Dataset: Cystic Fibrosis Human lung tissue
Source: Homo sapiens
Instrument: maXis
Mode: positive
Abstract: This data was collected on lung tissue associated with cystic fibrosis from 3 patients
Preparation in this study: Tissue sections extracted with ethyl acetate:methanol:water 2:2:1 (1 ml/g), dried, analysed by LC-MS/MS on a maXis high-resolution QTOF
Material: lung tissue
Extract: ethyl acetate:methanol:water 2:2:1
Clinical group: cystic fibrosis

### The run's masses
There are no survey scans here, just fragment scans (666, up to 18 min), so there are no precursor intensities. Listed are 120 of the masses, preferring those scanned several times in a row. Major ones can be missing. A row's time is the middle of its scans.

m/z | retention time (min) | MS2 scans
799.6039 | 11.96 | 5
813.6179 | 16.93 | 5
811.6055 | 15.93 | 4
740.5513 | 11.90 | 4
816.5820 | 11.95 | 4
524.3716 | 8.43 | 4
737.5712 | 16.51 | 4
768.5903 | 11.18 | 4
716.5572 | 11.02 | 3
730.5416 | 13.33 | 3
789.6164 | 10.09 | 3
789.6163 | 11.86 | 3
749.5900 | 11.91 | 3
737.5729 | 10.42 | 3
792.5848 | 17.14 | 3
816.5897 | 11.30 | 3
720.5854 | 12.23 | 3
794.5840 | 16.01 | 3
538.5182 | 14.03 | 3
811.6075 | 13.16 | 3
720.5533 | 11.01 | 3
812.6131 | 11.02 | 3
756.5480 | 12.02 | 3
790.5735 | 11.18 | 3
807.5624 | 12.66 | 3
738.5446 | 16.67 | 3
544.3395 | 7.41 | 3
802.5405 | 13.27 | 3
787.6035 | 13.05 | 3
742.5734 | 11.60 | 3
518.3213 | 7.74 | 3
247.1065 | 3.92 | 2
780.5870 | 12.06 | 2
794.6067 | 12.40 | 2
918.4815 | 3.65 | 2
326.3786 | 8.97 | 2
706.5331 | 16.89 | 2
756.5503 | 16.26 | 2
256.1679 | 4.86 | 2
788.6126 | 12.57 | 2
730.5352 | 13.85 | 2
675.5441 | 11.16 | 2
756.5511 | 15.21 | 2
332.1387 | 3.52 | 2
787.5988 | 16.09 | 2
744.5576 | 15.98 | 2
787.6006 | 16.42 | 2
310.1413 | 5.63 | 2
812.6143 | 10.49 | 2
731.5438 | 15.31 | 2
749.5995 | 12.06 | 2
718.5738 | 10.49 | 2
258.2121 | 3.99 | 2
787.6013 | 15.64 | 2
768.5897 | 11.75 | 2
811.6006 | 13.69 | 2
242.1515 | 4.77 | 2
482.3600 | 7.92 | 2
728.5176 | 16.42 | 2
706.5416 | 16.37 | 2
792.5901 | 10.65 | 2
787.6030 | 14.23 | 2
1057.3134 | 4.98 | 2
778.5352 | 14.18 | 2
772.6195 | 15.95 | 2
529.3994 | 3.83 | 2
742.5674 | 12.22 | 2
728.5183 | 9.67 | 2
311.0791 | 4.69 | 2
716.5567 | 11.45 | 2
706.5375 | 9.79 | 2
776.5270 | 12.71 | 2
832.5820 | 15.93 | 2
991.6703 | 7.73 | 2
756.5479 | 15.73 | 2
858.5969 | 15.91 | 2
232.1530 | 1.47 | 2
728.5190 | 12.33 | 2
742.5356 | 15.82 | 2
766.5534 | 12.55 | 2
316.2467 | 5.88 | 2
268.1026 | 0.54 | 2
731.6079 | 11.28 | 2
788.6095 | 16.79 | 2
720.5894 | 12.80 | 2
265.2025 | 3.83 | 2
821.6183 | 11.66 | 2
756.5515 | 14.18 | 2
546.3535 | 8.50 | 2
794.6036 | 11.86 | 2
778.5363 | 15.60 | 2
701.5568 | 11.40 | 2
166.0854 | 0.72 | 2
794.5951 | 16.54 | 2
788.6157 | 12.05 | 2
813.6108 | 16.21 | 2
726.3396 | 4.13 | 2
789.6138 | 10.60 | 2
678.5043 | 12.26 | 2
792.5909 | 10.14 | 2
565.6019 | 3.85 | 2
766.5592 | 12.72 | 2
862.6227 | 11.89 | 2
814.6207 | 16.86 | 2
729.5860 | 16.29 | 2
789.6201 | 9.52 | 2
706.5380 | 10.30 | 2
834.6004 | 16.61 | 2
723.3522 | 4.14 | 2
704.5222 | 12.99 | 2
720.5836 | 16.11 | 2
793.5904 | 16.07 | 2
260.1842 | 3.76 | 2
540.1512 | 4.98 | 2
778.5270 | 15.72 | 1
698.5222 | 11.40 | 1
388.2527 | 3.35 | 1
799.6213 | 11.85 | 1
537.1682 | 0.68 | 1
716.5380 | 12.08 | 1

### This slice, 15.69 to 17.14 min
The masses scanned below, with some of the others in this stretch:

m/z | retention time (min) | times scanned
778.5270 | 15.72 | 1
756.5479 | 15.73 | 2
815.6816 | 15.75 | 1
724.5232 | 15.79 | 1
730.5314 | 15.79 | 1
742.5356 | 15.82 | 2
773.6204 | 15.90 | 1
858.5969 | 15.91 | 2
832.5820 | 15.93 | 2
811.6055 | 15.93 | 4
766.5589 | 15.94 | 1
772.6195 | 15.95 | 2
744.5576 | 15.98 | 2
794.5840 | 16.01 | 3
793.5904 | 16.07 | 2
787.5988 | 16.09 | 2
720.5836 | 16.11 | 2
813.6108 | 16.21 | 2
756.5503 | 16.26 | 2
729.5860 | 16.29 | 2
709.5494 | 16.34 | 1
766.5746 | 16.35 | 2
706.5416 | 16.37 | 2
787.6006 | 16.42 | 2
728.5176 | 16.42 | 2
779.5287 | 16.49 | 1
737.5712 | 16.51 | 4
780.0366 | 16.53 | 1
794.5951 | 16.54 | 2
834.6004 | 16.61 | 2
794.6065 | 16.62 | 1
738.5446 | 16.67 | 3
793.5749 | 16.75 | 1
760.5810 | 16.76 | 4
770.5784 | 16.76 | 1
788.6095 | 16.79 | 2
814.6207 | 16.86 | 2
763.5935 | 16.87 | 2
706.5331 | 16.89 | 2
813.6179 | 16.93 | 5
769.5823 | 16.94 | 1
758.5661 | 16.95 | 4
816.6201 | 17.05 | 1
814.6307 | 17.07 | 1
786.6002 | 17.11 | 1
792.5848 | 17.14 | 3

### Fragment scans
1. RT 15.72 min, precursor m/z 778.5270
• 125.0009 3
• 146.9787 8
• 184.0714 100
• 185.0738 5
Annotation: Likely formula C44H76NO8P ([M+H]+, ion C44H77NO8P+). Confidence 0.85. Class: Glycerophospholipids. This scan alone may not settle the call.

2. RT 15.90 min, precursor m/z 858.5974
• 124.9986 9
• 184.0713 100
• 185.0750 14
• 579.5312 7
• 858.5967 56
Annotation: Best ion formula, uncertain: C50H85NO8P+. Confidence 0.70. Class: Glycerophospholipids.

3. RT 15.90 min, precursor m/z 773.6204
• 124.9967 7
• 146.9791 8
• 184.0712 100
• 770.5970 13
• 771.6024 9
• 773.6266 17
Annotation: Likely the lipid PC O-36:2 (C44H86NO7P, [M+H]+). What was isolated is the M+1 isotope of that ion. Confidence 0.85.

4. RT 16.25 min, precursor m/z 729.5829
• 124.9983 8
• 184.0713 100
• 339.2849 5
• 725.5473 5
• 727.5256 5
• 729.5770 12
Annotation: Likely the lipid SM 36:2;O2 (C41H81N2O6P, [M+H]+). This scan alone may not settle the call. Confidence 0.82.
Peaks:
339.2849 C21H39O3+

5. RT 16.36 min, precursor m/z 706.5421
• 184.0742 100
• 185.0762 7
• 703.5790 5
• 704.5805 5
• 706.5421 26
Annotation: Likely formula C38H76NO8P ([M+H]+, ion C38H77NO8P+). Confidence 1.00. Class: Glycerophospholipids.

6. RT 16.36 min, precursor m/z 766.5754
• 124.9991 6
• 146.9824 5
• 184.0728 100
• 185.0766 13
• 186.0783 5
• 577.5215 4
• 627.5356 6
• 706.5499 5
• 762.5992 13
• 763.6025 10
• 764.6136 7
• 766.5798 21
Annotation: Ion formula C44H81NO7P+; adduct and structure open. Confidence 0.97. Class: Glycerophospholipids. This scan alone may not settle the call.
Peaks:
146.9824 C4H4O4P+
577.5215 C37H69O4+
627.5356 C41H71O4+
706.5499 C42H77NO5P+
766.5798 precursor

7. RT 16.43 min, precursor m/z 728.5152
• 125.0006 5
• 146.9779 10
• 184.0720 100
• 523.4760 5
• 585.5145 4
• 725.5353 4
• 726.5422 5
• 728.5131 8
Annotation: Ion formula C38H76NNaO8P+; adduct and structure open. Confidence 0.95. Class: Glycerophospholipids. Another ion of the same compound would help confirm this.
Peaks:
523.4760 C33H63O4+
728.5131 precursor

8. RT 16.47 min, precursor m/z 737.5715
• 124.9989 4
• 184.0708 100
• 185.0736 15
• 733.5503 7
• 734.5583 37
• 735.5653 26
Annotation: Ion formula C39H82N2O8P+; adduct and structure open. Confidence 0.90.

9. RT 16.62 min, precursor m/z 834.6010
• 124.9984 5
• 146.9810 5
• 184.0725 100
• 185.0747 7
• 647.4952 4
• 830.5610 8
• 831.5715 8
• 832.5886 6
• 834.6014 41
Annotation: Lipid PC 40:6 (C48H84NO8P, [M+H]+); chains and positions are not fixed. Confidence 0.96.

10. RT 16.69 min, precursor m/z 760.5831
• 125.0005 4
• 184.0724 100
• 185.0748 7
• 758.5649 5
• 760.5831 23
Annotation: Likely formula C42H82NO8P ([M+H]+, ion C42H83NO8P+). Confidence 0.96. Class: Glycerophospholipids.

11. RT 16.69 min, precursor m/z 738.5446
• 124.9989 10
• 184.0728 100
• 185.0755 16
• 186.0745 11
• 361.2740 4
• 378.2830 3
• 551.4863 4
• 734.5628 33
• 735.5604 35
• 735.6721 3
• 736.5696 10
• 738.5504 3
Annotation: Level 3: PC O-34:5 | C42H76NO7P | [M+H]+.
Peaks:
361.2740 C23H37O3+

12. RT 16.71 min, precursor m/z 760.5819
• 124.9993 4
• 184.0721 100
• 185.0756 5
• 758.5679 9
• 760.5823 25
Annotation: Fragments are those of a phosphatidylcholine. Mass fits PC 34:1, C42H82NO8P, as [M+H]+.

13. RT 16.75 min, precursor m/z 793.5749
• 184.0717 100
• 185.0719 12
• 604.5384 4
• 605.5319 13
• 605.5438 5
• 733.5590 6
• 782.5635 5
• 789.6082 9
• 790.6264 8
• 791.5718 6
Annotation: Best ion formula, uncertain: C42H83NO10P+. What was isolated is the M+1 isotope of that ion. Confidence 0.52.

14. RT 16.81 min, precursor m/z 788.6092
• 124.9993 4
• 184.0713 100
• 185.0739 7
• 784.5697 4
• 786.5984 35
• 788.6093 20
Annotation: Likely formula C44H86NO8P ([M+H]+, ion C44H87NO8P+). Confidence 0.95. Class: Glycerophospholipids.

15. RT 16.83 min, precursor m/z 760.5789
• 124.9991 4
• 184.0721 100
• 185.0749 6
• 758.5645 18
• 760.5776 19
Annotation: A weak lead: PC 34:1, C42H82NO8P, [M+H]+. This scan alone may not settle the call. Confidence 0.59.

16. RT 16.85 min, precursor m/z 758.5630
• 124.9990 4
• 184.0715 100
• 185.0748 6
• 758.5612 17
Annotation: Lipid PC 34:2 (C42H80NO8P, [M+H]+); chains and positions are not fixed. Confidence 0.97.

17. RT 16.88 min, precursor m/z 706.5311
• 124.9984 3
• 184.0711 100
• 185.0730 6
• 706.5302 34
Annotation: Likely formula C38H76NO8P ([M+H]+, ion C38H77NO8P+). Confidence 0.97. Class: Glycerophospholipids.

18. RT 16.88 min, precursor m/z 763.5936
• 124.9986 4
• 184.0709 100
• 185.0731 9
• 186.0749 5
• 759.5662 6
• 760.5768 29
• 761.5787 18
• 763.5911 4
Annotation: Level 3: related to PC 32:0, with +CH3N (+29.0265 Da). (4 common, 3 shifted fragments) Likely C41H83N2O8P, observed as [M+H]+.

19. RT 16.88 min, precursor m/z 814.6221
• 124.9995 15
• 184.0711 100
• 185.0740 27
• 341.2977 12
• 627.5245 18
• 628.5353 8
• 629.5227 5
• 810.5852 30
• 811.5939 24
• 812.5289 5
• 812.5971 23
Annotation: Best ion formula, uncertain: C46H89NO8P+. This scan alone may not settle the call. Confidence 0.61.
Peaks:
628.5353 C37H75NO4P+
629.5227 C37H74O5P+

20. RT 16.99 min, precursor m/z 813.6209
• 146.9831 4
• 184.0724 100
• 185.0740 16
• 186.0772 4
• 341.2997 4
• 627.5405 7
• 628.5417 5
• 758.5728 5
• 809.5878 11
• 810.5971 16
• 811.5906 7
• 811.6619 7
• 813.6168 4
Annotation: Likely the lipid PC 38:3 (C46H86NO8P, [M+H]+). What was isolated is the M+1 isotope of that ion. Confidence 0.72.

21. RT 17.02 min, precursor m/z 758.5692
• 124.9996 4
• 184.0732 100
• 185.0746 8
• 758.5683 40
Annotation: Lipid PC 34:2 (C42H80NO8P, [M+H]+); chains and positions are not fixed. Confidence 0.97.

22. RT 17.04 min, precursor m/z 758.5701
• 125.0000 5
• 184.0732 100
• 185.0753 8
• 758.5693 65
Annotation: Level 3: PC 34:2 | C42H80NO8P | [M+H]+.

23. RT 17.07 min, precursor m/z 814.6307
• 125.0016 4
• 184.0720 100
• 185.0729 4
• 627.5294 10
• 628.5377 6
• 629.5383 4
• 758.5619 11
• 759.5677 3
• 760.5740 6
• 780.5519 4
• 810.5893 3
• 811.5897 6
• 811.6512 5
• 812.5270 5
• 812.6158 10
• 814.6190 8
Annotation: PC 38:2, C46H88NO8P, [M+H]+; phosphatidylcholine by its class-specific fragments.
Peaks:
628.5377 C37H75NO4P+
758.5619 C42H81NO8P+

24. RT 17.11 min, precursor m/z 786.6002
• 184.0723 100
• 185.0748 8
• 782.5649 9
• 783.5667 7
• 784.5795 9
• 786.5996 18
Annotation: Ion formula C44H85NO8P+; adduct and structure open. Confidence 1.00. Class: Glycerophospholipids.

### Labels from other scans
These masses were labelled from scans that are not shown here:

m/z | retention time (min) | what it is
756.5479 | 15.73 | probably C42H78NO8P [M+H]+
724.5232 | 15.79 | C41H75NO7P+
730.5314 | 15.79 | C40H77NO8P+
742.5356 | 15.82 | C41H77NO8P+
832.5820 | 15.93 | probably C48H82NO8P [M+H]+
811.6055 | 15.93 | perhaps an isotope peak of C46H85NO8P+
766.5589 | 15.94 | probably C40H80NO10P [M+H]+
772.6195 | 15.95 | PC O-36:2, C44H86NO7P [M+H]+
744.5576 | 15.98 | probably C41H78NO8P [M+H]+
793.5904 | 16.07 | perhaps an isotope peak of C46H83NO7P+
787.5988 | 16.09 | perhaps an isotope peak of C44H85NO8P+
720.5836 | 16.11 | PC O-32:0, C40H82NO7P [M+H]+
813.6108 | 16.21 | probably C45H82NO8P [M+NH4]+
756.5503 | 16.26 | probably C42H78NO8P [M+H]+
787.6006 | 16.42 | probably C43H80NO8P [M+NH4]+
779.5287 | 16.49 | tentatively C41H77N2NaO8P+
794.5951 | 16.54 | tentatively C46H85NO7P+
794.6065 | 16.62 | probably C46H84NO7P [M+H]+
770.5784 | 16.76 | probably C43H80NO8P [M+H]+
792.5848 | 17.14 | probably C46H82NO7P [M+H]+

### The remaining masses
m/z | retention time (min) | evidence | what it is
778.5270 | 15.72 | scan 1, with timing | probably C44H76NO8P [M+H]+, though it may just be [M+Na]+ of the molecule that gives 756.5479 (C42H78NO8P)
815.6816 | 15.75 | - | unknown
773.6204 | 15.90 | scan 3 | perhaps an isotope peak of C44H87NO7P+
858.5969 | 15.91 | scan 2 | tentatively C50H85NO8P+
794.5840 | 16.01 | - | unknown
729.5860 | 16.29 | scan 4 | likely SM 36:2;O2, C41H81N2O6P [M+H]+
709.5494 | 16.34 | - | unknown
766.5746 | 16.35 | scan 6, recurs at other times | probably C44H81NO7P+ (perhaps background, or a peak's tail)
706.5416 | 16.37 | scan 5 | probably C38H76NO8P [M+H]+
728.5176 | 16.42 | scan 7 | probably C38H76NNaO8P+
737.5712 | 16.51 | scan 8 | C39H82N2O8P+
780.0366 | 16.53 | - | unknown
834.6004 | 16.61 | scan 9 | PC 40:6, C48H84NO8P [M+H]+
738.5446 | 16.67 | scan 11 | PC O-34:5, C42H76NO7P [M+H]+
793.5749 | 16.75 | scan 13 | perhaps an isotope peak of C42H83NO10P+
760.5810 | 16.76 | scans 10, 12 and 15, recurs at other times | PC 34:1, C42H82NO8P [M+H]+ (perhaps background, or a peak's tail)
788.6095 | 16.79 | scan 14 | probably C44H86NO8P [M+H]+
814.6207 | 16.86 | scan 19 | tentatively C46H89NO8P+
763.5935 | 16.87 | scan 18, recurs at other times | probably C41H83N2O8P [M+H]+ (perhaps background, or a peak's tail)
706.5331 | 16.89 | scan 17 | probably C38H76NO8P [M+H]+
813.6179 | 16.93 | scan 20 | perhaps an isotope peak of C46H87NO8P+
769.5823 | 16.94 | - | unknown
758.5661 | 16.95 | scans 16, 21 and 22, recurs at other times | PC 34:2, C42H80NO8P [M+H]+ (perhaps background, or a peak's tail)
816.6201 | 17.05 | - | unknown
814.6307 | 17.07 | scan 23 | PC 38:2, C46H88NO8P [M+H]+
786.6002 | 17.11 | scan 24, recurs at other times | C44H85NO8P+ (perhaps background, or a peak's tail)